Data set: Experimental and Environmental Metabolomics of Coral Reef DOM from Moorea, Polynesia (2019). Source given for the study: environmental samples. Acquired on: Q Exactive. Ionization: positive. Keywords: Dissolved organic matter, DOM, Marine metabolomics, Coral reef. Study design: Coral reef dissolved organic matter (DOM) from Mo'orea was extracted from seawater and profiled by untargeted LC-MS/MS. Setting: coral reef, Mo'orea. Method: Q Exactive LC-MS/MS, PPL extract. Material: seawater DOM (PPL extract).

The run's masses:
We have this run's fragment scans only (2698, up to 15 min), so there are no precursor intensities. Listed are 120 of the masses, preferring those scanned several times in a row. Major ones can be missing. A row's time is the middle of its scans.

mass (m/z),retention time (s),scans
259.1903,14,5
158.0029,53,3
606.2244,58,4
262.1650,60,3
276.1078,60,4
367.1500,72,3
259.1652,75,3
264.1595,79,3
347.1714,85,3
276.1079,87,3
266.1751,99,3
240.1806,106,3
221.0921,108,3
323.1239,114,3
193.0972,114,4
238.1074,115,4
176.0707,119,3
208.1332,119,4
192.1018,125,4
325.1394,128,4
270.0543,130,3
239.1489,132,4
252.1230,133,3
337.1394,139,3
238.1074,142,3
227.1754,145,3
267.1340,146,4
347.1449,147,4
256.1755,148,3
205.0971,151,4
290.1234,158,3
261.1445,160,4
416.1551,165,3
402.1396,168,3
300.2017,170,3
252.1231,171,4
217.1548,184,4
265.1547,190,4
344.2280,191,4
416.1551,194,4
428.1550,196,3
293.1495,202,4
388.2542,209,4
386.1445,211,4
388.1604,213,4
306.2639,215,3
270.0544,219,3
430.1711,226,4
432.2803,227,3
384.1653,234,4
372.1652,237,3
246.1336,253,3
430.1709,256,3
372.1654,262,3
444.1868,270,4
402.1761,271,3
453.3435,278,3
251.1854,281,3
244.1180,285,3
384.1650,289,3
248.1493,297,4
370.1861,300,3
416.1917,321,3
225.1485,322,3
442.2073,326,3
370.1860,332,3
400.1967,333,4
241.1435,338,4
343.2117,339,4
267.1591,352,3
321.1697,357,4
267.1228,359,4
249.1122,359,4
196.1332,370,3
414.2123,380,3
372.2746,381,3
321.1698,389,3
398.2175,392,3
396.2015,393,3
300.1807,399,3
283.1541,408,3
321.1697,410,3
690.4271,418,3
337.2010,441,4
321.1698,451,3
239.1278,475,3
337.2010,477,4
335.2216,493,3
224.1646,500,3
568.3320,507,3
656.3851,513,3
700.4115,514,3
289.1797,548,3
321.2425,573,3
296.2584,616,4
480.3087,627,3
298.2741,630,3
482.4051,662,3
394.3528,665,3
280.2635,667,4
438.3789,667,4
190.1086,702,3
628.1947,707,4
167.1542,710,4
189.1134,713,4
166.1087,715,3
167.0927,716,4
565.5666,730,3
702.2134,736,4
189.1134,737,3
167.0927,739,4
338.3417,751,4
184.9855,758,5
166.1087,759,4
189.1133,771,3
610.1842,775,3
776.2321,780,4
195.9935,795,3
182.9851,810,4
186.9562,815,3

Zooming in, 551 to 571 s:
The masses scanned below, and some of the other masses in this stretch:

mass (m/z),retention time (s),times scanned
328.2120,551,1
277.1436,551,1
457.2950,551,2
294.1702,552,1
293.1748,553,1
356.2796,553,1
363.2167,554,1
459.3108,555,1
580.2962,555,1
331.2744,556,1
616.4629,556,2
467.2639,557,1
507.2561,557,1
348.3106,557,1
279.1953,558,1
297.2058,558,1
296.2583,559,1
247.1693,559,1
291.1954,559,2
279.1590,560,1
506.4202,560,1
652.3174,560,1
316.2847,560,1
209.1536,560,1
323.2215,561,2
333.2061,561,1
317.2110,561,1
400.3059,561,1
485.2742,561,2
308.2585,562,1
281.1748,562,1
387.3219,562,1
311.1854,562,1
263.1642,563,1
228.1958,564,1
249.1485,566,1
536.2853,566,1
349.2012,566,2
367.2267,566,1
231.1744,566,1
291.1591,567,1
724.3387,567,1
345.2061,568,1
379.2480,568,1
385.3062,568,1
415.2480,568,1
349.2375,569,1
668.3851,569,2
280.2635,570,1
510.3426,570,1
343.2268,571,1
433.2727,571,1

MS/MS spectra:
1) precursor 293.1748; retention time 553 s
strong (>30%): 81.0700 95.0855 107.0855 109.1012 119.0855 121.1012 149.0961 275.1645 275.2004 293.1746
Composition C17H25O4+; not identified further. (p = 0.99).
Fragment ions: m/z 293.1746 C17H25O4+ (precursor); m/z 275.1645 C17H23O3+ (loss of H2O); m/z 149.0961 C10H13O+; m/z 119.0855 C9H11+; m/z 109.1012 C8H13+; m/z 107.0855 C8H11+; m/z 95.0855 C7H11+; m/z 81.0700 C6H9+

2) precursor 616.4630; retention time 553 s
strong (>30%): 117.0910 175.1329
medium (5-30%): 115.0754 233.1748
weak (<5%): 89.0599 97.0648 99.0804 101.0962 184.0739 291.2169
PPG (10), CC(O)COC(C)COC(C)COC(C)COC(C)COC(C)COC(C)COC(C)COC(C)COC(C)CO or a close isomer (C30H62O11, [M+NH4]+). (p = 0.94). Class: Organooxygen compounds.
Fragment ions: m/z 291.2169 C15H31O5+; m/z 233.1748 C12H25O4+; m/z 175.1329 C9H19O3+; m/z 117.0910 C6H13O2+; m/z 115.0754 C6H11O2+; m/z 101.0962 C6H13O+; m/z 99.0804 C6H11O+
Possible structures for C30H62O11 [M+NH4]+ (probability): PPG (10), CC(O)COC(C)COC(C)COC(C)COC(C)COC(C)COC(C)COC(C)COC(C)COC(C)CO: 0.48; CC(O)COC(C)COC(C)COC(C)COC(C)COCC(C)OCC(C)OCC(C)OCC(C)OCC(C)O: 0.10; not listed: 0.42

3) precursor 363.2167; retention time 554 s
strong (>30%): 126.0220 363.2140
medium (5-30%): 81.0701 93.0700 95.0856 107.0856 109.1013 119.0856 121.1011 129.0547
Composition C21H31O5+; not identified further. (p = 0.99).
Fragment ions: m/z 363.2140 C21H31O5+ (precursor); m/z 129.0547 C6H9O3+; m/z 119.0856 C9H11+; m/z 109.1013 C8H13+; m/z 107.0856 C8H11+; m/z 95.0856 C7H11+; m/z 93.0700 C7H9+; m/z 81.0701 C6H9+

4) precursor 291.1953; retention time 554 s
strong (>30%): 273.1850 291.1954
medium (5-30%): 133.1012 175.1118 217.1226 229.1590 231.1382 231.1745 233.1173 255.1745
Ion C18H27O3+, likely [M+H]+ of C18H26O3; structure open. (p = 0.94).
Fragment ions: m/z 291.1954 C18H27O3+ (precursor); m/z 273.1850 C18H25O2+ (loss of H2O); m/z 255.1745 C18H23O+ (loss of 2 H2O); m/z 233.1173 C14H17O3+ (loss of C4H10); m/z 231.1745 C16H23O+ (loss of C2H4O2); m/z 231.1382 C15H19O2+ (loss of C3H8O); m/z 229.1590 C16H21O+ (loss of C2H6O2); m/z 217.1226 C14H17O2+ (loss of C4H10O); m/z 175.1118 C12H15O+; m/z 133.1012 C10H13+

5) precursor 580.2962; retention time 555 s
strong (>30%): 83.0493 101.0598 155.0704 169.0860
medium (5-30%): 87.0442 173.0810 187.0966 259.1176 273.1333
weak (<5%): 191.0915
Ion C26H46NO13+, likely [M+NH4]+ of C26H42O13; structure open. (p = 1.00). Class: Carboxylic acids and derivatives.
Fragment ions: m/z 273.1333 C13H21O6+; m/z 259.1176 C12H19O6+; m/z 191.0915 C8H15O5+; m/z 187.0966 C9H15O4+; m/z 173.0810 C8H13O4+; m/z 169.0860 C9H13O3+; m/z 155.0704 C8H11O3+; m/z 101.0598 C5H9O2+; m/z 87.0442 C4H7O2+; m/z 83.0493 C5H7O+

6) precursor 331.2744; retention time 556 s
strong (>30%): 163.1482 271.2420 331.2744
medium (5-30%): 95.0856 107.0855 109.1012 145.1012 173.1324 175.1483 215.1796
Best ion formula, uncertain: C21H35N2O+. Another ion of the same compound would help confirm this. (p = 0.66).
Fragment ions: m/z 331.2744 C21H35N2O+ (precursor); m/z 271.2420 C20H31+ (loss of CH4N2O); m/z 215.1796 C16H23+; m/z 175.1483 C13H19+; m/z 173.1324 C13H17+; m/z 163.1482 C12H19+; m/z 145.1012 C11H13+; m/z 109.1012 C8H13+; m/z 107.0855 C8H11+; m/z 95.0856 C7H11+

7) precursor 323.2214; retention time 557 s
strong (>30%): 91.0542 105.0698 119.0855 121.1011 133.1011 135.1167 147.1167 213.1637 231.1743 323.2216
Composition C19H31O4+; not identified further. (p = 1.00).
Fragment ions: m/z 323.2216 C19H31O4+ (precursor); m/z 231.1743 C16H23O+ (loss of C3H8O3); m/z 213.1637 C16H21+; m/z 147.1167 C11H15+; m/z 135.1167 C10H15+; m/z 133.1011 C10H13+; m/z 119.0855 C9H11+; m/z 105.0698 C8H9+; m/z 91.0542 C7H7+

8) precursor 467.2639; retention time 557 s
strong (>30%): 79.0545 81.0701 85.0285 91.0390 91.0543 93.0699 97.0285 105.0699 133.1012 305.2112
Composition C25H39O8+; not identified further. (p = 0.96).
Fragment ions: m/z 305.2112 C19H29O3+; m/z 133.1012 C10H13+; m/z 105.0699 C8H9+; m/z 97.0285 C5H5O2+; m/z 93.0699 C7H9+; m/z 91.0543 C7H7+; m/z 91.0390 C3H7O3+; m/z 85.0285 C4H5O2+; m/z 81.0701 C6H9+; m/z 79.0545 C6H7+

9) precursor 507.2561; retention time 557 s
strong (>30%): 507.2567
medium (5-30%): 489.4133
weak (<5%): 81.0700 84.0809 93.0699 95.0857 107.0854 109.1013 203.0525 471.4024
Composition C25H40NaO9+; not identified further. Another ion of the same compound would help confirm this.

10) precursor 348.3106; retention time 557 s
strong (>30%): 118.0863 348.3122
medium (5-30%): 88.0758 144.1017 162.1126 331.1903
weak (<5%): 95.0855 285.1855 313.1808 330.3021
Ion C19H42NO4+, likely [M+H]+ of C19H41NO4; structure open. (p = 0.94).
Fragment ions: m/z 348.3122 C19H42NO4+ (precursor); m/z 162.1126 C7H16NO3+; m/z 144.1017 C7H14NO2+; m/z 118.0863 C5H12NO2+; m/z 95.0855 C7H11+; m/z 88.0758 C4H10NO+
Possible structures for C19H41NO4 [M+H]+ (probability): 1-[bis(2-hydroxyethyl)amino]-3-dodecoxypropan-2-ol, CCCCCCCCCCCCOCC(O)CN(CCO)CCO: 0.22; not listed: 0.78

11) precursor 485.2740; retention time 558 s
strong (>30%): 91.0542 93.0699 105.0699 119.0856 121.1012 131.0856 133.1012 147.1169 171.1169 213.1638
Tentatively the lipid MGMG 16:4 (C25H40O9, [M+H]+). (p = 0.60).
Fragment ions: m/z 213.1638 C16H21+; m/z 171.1169 C13H15+; m/z 147.1169 C11H15+; m/z 133.1012 C10H13+; m/z 131.0856 C10H11+; m/z 119.0856 C9H11+; m/z 105.0699 C8H9+; m/z 93.0699 C7H9+; m/z 91.0542 C7H7+

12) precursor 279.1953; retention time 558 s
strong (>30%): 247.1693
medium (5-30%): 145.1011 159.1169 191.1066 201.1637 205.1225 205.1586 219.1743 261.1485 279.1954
Level 3: related to the [M+H]+ ion of Methyl jasmonate, CCC=CCC1C(=O)CCC1CC(=O)OC, with +C4H6 (+54.0470 Da). Ion C17H27O3+, neutral C17H26O3. The formula is firmer than the structure.
Fragment ions: m/z 279.1954 C17H27O3+ (precursor); m/z 247.1693 C16H23O2+ (loss of CH4O); m/z 219.1743 C15H23O+ (loss of C2H4O2); m/z 205.1586 C14H21O+ (loss of C3H6O2); m/z 205.1225 C13H17O2+ (loss of C4H10O); m/z 201.1637 C15H21+ (loss of C2H6O3); m/z 191.1066 C12H15O2+ (loss of C5H12O); m/z 159.1169 C12H15+; m/z 145.1011 C11H13+

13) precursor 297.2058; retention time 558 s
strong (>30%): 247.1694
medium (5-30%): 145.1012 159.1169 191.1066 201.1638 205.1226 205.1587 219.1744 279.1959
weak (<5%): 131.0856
Composition C17H29O4+; not identified further. (p = 1.00).
Fragment ions: m/z 279.1959 C17H27O3+ (loss of H2O); m/z 247.1694 C16H23O2+; m/z 219.1744 C15H23O+ (loss of C2H6O3); m/z 205.1587 C14H21O+ (loss of C3H8O3); m/z 201.1638 C15H21+; m/z 159.1169 C12H15+; m/z 145.1012 C11H13+

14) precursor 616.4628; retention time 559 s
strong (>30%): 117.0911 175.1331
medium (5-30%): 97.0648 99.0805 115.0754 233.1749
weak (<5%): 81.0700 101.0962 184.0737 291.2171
Tentatively PPG (10), CC(O)COC(C)COC(C)COC(C)COC(C)COC(C)COC(C)COC(C)COC(C)COC(C)CO (C30H62O11, [M+NH4]+). (p = 0.67).
Fragment ions: m/z 291.2171 C15H31O5+; m/z 233.1749 C12H25O4+; m/z 175.1331 C9H19O3+; m/z 117.0911 C6H13O2+; m/z 115.0754 C6H11O2+; m/z 101.0962 C6H13O+; m/z 99.0805 C6H11O+; m/z 97.0648 C6H9O+; m/z 81.0700 C6H9+
Possible structures for C30H62O11 [M+NH4]+ (probability): PPG (10), CC(O)COC(C)COC(C)COC(C)COC(C)COC(C)COC(C)COC(C)COC(C)COC(C)CO: 0.67; CC(O)COC(C)COC(C)COC(C)COC(C)COCC(C)OCC(C)OCC(C)OCC(C)OCC(C)O: 0.07; not listed: 0.26

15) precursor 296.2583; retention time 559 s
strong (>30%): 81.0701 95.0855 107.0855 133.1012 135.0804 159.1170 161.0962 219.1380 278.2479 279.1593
Composition C18H34NO2+; not identified further. A better scan would help confirm this. (p = 0.94).
Fragment ions: m/z 278.2479 C18H32NO+ (loss of H2O); m/z 161.0962 C11H13O+; m/z 159.1170 C12H15+; m/z 135.0804 C9H11O+; m/z 133.1012 C10H13+; m/z 107.0855 C8H11+; m/z 95.0855 C7H11+; m/z 81.0701 C6H9+

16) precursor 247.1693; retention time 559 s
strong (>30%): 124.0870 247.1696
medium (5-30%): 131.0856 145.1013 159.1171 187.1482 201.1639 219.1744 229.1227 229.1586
Composition C16H23O2+; not identified further. A better scan would help confirm this.

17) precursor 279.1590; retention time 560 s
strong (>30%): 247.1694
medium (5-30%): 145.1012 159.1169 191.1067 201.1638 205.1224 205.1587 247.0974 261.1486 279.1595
Composition C16H23O4+; not identified further. (p = 1.00).
Fragment ions: m/z 279.1595 C16H23O4+ (precursor); m/z 261.1486 C16H21O3+ (loss of H2O); m/z 205.1587 C14H21O+ (loss of C2H2O3); m/z 205.1224 C13H17O2+ (loss of C3H6O2); m/z 201.1638 C15H21+ (loss of CH2O4); m/z 191.1067 C12H15O2+ (loss of C4H8O2); m/z 159.1169 C12H15+; m/z 145.1012 C11H13+

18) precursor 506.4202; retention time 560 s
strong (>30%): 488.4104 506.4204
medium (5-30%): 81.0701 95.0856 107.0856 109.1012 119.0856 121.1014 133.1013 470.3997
Composition C31H56NO4+; not identified further. (p = 0.90).
Fragment ions: m/z 506.4204 C31H56NO4+ (precursor); m/z 488.4104 C31H54NO3+ (loss of H2O); m/z 470.3997 C31H52NO2+ (loss of 2 H2O); m/z 133.1013 C10H13+; m/z 119.0856 C9H11+; m/z 109.1012 C8H13+; m/z 107.0856 C8H11+; m/z 95.0856 C7H11+; m/z 81.0701 C6H9+

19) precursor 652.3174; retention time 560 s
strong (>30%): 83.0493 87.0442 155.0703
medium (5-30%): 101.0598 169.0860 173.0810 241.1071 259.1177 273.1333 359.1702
Ion C29H50NO15+, likely [M+NH4]+ of C29H46O15; structure open. (p = 0.99). Class: Carboxylic acids and derivatives.
Fragment ions: m/z 359.1702 C17H27O8+; m/z 273.1333 C13H21O6+; m/z 259.1177 C12H19O6+; m/z 241.1071 C12H17O5+; m/z 173.0810 C8H13O4+; m/z 169.0860 C9H13O3+; m/z 155.0703 C8H11O3+; m/z 101.0598 C5H9O2+; m/z 87.0442 C4H7O2+; m/z 83.0493 C5H7O+

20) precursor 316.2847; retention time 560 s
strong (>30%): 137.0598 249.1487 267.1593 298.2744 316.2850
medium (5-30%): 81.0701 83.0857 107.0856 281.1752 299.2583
Best ion formula, uncertain: C18H38NO3+.

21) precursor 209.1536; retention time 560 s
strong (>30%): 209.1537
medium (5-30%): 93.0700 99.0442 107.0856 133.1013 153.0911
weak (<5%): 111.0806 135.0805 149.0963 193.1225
Composition C13H21O2+; not identified further. (p = 1.00).
Fragment ions: m/z 209.1537 C13H21O2+ (precursor); m/z 193.1225 C12H17O2+ (loss of CH4); m/z 153.0911 C9H13O2+ (loss of C4H8); m/z 149.0963 C10H13O+ (loss of C3H8O); m/z 135.0805 C9H11O+ (loss of C4H10O); m/z 133.1013 C10H13+ (loss of C3H8O2); m/z 111.0806 C7H11O+ (loss of C6H10O); m/z 107.0856 C8H11+; m/z 99.0442 C5H7O2+; m/z 93.0700 C7H9+

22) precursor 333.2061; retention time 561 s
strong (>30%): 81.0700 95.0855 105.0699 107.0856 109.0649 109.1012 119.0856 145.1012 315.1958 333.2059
Composition C20H29O4+; not identified further. (p = 1.00).
Fragment ions: m/z 333.2059 C20H29O4+ (precursor); m/z 315.1958 C20H27O3+ (loss of H2O); m/z 145.1012 C11H13+; m/z 119.0856 C9H11+; m/z 109.1012 C8H13+; m/z 109.0649 C7H9O+; m/z 107.0856 C8H11+; m/z 105.0699 C8H9+; m/z 95.0855 C7H11+; m/z 81.0700 C6H9+

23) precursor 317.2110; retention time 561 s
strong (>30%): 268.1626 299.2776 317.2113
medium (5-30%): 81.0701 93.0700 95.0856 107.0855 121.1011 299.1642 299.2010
Ion C20H29O3+, likely [M+H]+ of C20H28O3; structure open. (p = 0.85).
Fragment ions: m/z 317.2113 C20H29O3+ (precursor); m/z 299.2010 C20H27O2+ (loss of H2O); m/z 107.0855 C8H11+; m/z 95.0856 C7H11+; m/z 93.0700 C7H9+; m/z 81.0701 C6H9+
Possible structures for C20H28O3 [M+H]+ (probability): hydroxyretinoate, CC(C=CC1=C(C)C(O)CCC1(C)C)=CC=CC(C)=CC(=O)O: 0.39; CCC=CC=COC=CC=CCC=CCC=CCCCC(=O)O: 0.05; CCC=CCC=CC=CC=CC1OC(=O)CCCC=CCC1O: 0.04; CC=CC1CC2OC2C1C=CCC=CCC=CCCCC(=O)O: 0.03; not listed: 0.49

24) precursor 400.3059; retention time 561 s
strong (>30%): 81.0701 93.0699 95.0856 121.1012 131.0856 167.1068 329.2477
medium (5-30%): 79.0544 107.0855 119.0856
Composition C22H42NO5+; not identified further. (p = 0.99).
Fragment ions: m/z 329.2477 C22H33O2+; m/z 167.1068 C10H15O2+; m/z 131.0856 C10H11+; m/z 119.0856 C9H11+; m/z 107.0855 C8H11+; m/z 95.0856 C7H11+; m/z 93.0699 C7H9+; m/z 81.0701 C6H9+; m/z 79.0544 C6H7+

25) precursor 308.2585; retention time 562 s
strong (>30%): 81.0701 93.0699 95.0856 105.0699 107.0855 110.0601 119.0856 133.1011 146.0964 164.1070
Composition C19H34NO2+; not identified further. (p = 1.00).
Fragment ions: m/z 164.1070 C10H14NO+; m/z 146.0964 C10H12N+; m/z 133.1011 C10H13+; m/z 119.0856 C9H11+; m/z 110.0601 C6H8NO+; m/z 107.0855 C8H11+; m/z 105.0699 C8H9+; m/z 95.0856 C7H11+; m/z 93.0699 C7H9+; m/z 81.0701 C6H9+

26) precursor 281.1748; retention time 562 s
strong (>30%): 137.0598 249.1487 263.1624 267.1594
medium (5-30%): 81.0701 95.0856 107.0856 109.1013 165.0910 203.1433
Ion C16H25O4+, likely [M+H]+ of C16H24O4; structure open. (p = 0.82).
Fragment ions: m/z 267.1594 C15H23O4+ (loss of CH2); m/z 249.1487 C15H21O3+ (loss of CH4O); m/z 203.1433 C14H19O+ (loss of C2H6O3); m/z 165.0910 C10H13O2+; m/z 137.0598 C8H9O2+; m/z 109.1013 C8H13+; m/z 107.0856 C8H11+; m/z 95.0856 C7H11+; m/z 81.0701 C6H9+

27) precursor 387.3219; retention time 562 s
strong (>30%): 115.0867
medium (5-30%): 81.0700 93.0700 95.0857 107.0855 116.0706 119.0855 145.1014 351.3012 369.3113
Tentatively 3-hydroxyhexadecanoyl ornithine, CCCCCCCCCCCCCC(O)CC(=O)NC(CCCN)C(=O)O or a related isomer (C21H42N2O4, [M+H]+). (p = 0.57). Class: Carboxylic acids and derivatives.
Fragment ions: m/z 369.3113 C21H41N2O3+ (loss of H2O); m/z 351.3012 C21H39N2O2+ (loss of 2 H2O); m/z 145.1014 C11H13+; m/z 119.0855 C9H11+; m/z 116.0706 C5H10NO2+; m/z 115.0867 C5H11N2O+; m/z 107.0855 C8H11+; m/z 95.0857 C7H11+; m/z 93.0700 C7H9+; m/z 81.0700 C6H9+

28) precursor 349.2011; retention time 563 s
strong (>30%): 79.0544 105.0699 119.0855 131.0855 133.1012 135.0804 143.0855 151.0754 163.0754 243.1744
Ion C20H29O5+, likely [M+H]+ of C20H28O5; structure open. (p = 0.96).
Fragment ions: m/z 243.1744 C17H23O+; m/z 163.0754 C10H11O2+; m/z 151.0754 C9H11O2+; m/z 143.0855 C11H11+; m/z 135.0804 C9H11O+; m/z 133.1012 C10H13+; m/z 131.0855 C10H11+; m/z 119.0855 C9H11+; m/z 105.0699 C8H9+; m/z 79.0544 C6H7+

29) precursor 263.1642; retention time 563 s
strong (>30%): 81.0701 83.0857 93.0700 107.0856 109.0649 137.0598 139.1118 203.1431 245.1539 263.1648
Composition C16H23O3+; not identified further. (p = 1.00).
Fragment ions: m/z 263.1648 C16H23O3+ (precursor); m/z 245.1539 C16H21O2+ (loss of H2O); m/z 203.1431 C14H19O+ (loss of C2H4O2); m/z 139.1118 C9H15O+; m/z 137.0598 C8H9O2+; m/z 109.0649 C7H9O+; m/z 107.0856 C8H11+; m/z 93.0700 C7H9+; m/z 83.0857 C6H11+; m/z 81.0701 C6H9+

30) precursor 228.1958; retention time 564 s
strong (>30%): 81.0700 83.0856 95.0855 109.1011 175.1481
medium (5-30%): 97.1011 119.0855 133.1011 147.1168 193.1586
Composition C13H26NO2+; not identified further. (p = 1.00). Class: Fatty Acyls.
Fragment ions: m/z 193.1586 C13H21O+ (loss of H2O + NH3); m/z 175.1481 C13H19+ (loss of 2 H2O + NH3); m/z 147.1168 C11H15+; m/z 133.1011 C10H13+; m/z 119.0855 C9H11+; m/z 109.1011 C8H13+; m/z 97.1011 C7H13+; m/z 95.0855 C7H11+; m/z 83.0856 C6H11+; m/z 81.0700 C6H9+

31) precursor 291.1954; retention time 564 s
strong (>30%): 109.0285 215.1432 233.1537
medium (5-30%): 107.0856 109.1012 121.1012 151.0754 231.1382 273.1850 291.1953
Composition C18H27O3+; not identified further. (p = 1.00).
Fragment ions: m/z 291.1953 C18H27O3+ (precursor); m/z 273.1850 C18H25O2+ (loss of H2O); m/z 233.1537 C15H21O2+ (loss of C3H6O); m/z 231.1382 C15H19O2+ (loss of C3H8O); m/z 215.1432 C15H19O+ (loss of C3H8O2); m/z 151.0754 C9H11O2+; m/z 109.1012 C8H13+; m/z 109.0285 C6H5O2+; m/z 107.0856 C8H11+

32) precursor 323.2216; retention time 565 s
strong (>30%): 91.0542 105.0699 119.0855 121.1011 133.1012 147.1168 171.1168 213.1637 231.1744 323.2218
Composition C19H31O4+; not identified further. (p = 1.00).
Fragment ions: m/z 323.2218 C19H31O4+ (precursor); m/z 231.1744 C16H23O+ (loss of C3H8O3); m/z 213.1637 C16H21+; m/z 171.1168 C13H15+; m/z 147.1168 C11H15+; m/z 133.1012 C10H13+; m/z 119.0855 C9H11+; m/z 105.0699 C8H9+; m/z 91.0542 C7H7+

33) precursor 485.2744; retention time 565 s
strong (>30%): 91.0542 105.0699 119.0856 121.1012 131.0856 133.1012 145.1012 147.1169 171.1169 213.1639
Tentatively the lipid MGMG 16:4 (C25H40O9, [M+H]+). (p = 0.60).
Fragment ions: m/z 213.1639 C16H21+; m/z 171.1169 C13H15+; m/z 147.1169 C11H15+; m/z 145.1012 C11H13+; m/z 133.1012 C10H13+; m/z 131.0856 C10H11+; m/z 119.0856 C9H11+; m/z 105.0699 C8H9+; m/z 91.0542 C7H7+

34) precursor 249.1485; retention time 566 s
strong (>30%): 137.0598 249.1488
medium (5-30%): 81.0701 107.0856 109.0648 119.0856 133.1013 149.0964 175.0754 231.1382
Composition C15H21O3+; not identified further. (p = 1.00).
Fragment ions: m/z 249.1488 C15H21O3+ (precursor); m/z 231.1382 C15H19O2+ (loss of H2O); m/z 175.0754 C11H11O2+ (loss of C4H10O); m/z 149.0964 C10H13O+; m/z 137.0598 C8H9O2+; m/z 133.1013 C10H13+; m/z 119.0856 C9H11+; m/z 109.0648 C7H9O+; m/z 107.0856 C8H11+; m/z 81.0701 C6H9+

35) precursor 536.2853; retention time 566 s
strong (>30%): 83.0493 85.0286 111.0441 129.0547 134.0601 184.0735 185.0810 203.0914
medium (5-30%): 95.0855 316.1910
Tentative formulas, best first: C28H42NO9+ 0.88. If C28H42NO9+: assigned product ions: 316.1910 C19H26NO3+, 203.0914 C9H15O5+, 185.0810 C9H13O4+, 129.0547 C6H9O3+, 111.0441 C6H7O2+, 95.0855 C7H11+, 85.0286 C4H5O2+, 83.0493 C5H7O+. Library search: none.

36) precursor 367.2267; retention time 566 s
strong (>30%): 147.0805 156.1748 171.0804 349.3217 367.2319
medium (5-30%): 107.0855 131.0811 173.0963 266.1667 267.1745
Composition C24H31O3+; not identified further. (p = 0.95).
Fragment ions: m/z 267.1745 C19H23O+; m/z 266.1667 C19H22O+•; m/z 173.0963 C12H13O+; m/z 171.0804 C12H11O+; m/z 147.0805 C10H11O+; m/z 107.0855 C8H11+

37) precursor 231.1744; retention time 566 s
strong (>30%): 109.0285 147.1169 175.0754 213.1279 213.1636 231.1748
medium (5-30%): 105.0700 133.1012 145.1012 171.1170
Composition C16H23O+; not identified further. (p = 1.00).
Fragment ions: m/z 231.1748 C16H23O+ (precursor); m/z 213.1636 C16H21+ (loss of H2O); m/z 171.1170 C13H15+ (loss of C3H8O); m/z 147.1169 C11H15+ (loss of C5H8O); m/z 145.1012 C11H13+ (loss of C5H10O); m/z 133.1012 C10H13+ (loss of C6H10O); m/z 105.0700 C8H9+

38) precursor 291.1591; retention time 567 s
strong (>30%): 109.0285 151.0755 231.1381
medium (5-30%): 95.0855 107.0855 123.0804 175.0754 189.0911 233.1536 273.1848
Composition C17H23O4+; not identified further. (p = 1.00).
Fragment ions: m/z 233.1536 C15H21O2+ (loss of C2H2O2); m/z 231.1381 C15H19O2+ (loss of C2H4O2); m/z 189.0911 C12H13O2+; m/z 175.0754 C11H11O2+; m/z 151.0755 C9H11O2+; m/z 123.0804 C8H11O+; m/z 109.0285 C6H5O2+; m/z 107.0855 C8H11+; m/z 95.0855 C7H11+

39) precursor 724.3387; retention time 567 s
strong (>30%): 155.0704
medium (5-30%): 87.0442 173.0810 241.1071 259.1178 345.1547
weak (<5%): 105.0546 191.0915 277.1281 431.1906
Ion C32H54NO17+, likely [M+NH4]+ of C32H50O17; structure open. (p = 1.00). Class: Carboxylic acids and derivatives.
Fragment ions: m/z 345.1547 C16H25O8+; m/z 277.1281 C12H21O7+; m/z 259.1178 C12H19O6+; m/z 241.1071 C12H17O5+; m/z 191.0915 C8H15O5+; m/z 173.0810 C8H13O4+; m/z 155.0704 C8H11O3+; m/z 87.0442 C4H7O2+
Possible structures for C32H50O17 [M+NH4]+ (probability): CC(O)CC(=O)OC(C)CC(=O)OC(C)CC(=O)OC(C)CC(=O)OC(C)CC(=O)OC(C)CC(=O)OC(C)CC(=O)OC(C)CC(=O)O (in silico): 0.24; not listed: 0.76

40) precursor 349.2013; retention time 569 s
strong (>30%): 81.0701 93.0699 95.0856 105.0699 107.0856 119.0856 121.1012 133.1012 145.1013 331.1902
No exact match. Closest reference: 3-HYDROXY-4-(SUCCIN-2-YL)-CARYOLANE delta-LACTONE, CC12CCC3C(CC3(C)C)C3(C1)OC(=O)CC(C(=O)O)C3CC2 ([M+H]+ 321.2060), shifted by +27.9949 (+CO). Formula C20H28O5, [M+H]+. The formula is firmer than the structure.
Fragment ions: m/z 145.1013 C11H13+; m/z 133.1012 C10H13+; m/z 119.0856 C9H11+; m/z 107.0856 C8H11+; m/z 105.0699 C8H9+; m/z 95.0856 C7H11+; m/z 93.0699 C7H9+; m/z 81.0701 C6H9+

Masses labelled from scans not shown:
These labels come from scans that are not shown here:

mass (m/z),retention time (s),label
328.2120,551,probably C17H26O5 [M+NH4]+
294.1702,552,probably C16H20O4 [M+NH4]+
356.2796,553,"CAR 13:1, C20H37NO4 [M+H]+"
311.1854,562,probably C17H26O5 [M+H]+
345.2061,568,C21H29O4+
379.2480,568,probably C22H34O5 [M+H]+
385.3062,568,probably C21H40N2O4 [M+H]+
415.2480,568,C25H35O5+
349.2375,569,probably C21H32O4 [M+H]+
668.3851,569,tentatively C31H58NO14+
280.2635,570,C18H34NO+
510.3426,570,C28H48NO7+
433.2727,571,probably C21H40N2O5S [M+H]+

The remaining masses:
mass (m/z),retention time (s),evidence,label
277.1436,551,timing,probably [M+H]+ of the molecule that gives 294.1702 (C16H20O4)
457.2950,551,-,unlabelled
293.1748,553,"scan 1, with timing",probably [M+H-H2O]+ of the molecule that gives 328.2120 (C17H26O5)
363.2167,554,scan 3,C21H31O5+
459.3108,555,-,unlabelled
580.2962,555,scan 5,probably C26H42O13 [M+NH4]+
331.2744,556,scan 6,tentatively C21H35N2O+
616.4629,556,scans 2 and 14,"PPG (10) or an isomer, C30H62O11 [M+NH4]+, usually a lab contaminant"
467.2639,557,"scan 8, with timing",probably [M+H-H2O]+ of the molecule that gives 485.2742 (tentatively MGMG 16:4)
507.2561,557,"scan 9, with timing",probably [M+Na]+ of the molecule that gives 485.2742 (tentatively MGMG 16:4)
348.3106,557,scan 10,probably C19H41NO4 [M+H]+
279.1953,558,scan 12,probably C17H26O3 [M+H]+
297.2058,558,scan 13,C17H29O4+
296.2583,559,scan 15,probably C18H34NO2+
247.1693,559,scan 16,probably C16H23O2+
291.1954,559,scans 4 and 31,probably C18H26O3 [M+H]+
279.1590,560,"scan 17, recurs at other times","C16H23O4+ (perhaps background, or a peak's tail)"
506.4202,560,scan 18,C31H56NO4+
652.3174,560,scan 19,probably C29H46O15 [M+NH4]+
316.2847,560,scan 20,tentatively C18H38NO3+
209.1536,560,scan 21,C13H21O2+
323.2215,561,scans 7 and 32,C19H31O4+
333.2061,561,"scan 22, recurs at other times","C20H29O4+ (perhaps background, or a peak's tail)"
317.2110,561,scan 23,probably C20H28O3 [M+H]+
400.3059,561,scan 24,C22H42NO5+
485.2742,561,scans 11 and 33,"tentatively MGMG 16:4, C25H40O9 [M+H]+"
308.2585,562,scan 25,C19H34NO2+
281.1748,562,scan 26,probably C16H24O4 [M+H]+
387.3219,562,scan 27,"tentatively 3-hydroxyhexadecanoyl ornithine or an isomer, C21H42N2O4 [M+H]+"
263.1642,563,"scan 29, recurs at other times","C16H23O3+ (perhaps background, or a peak's tail)"
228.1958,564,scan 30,C13H26NO2+
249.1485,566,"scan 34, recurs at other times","C15H21O3+ (perhaps background, or a peak's tail)"
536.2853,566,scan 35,unlabelled
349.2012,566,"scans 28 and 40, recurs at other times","probably C20H28O5 [M+H]+ (perhaps background, or a peak's tail)"
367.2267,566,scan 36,C24H31O3+
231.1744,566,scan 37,C16H23O+
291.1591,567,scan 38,C17H23O4+
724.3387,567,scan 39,probably C32H50O17 [M+NH4]+
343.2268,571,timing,probably [M+H-2H2O]+ of the molecule that gives 379.2480 (C22H34O5)

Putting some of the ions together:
- At 551 s, 2 masses probably come from one molecule, C17H26O5: 328.2120 [M+NH4]+ and 293.1748 [M+H-H2O]+.
- At 552 s, 2 masses probably come from one molecule, C16H20O4: 294.1702 [M+NH4]+ and 277.1436 [M+H]+.
- At 561 s, 3 masses probably come from one molecule, tentatively MGMG 16:4 (C25H40O9): 485.2742 [M+H]+, 507.2561 [M+Na]+ and 467.2639 [M+H-H2O]+.
- At 568 s, 2 masses probably come from one molecule, C22H34O5: 379.2480 [M+H]+ and 343.2268 [M+H-2H2O]+.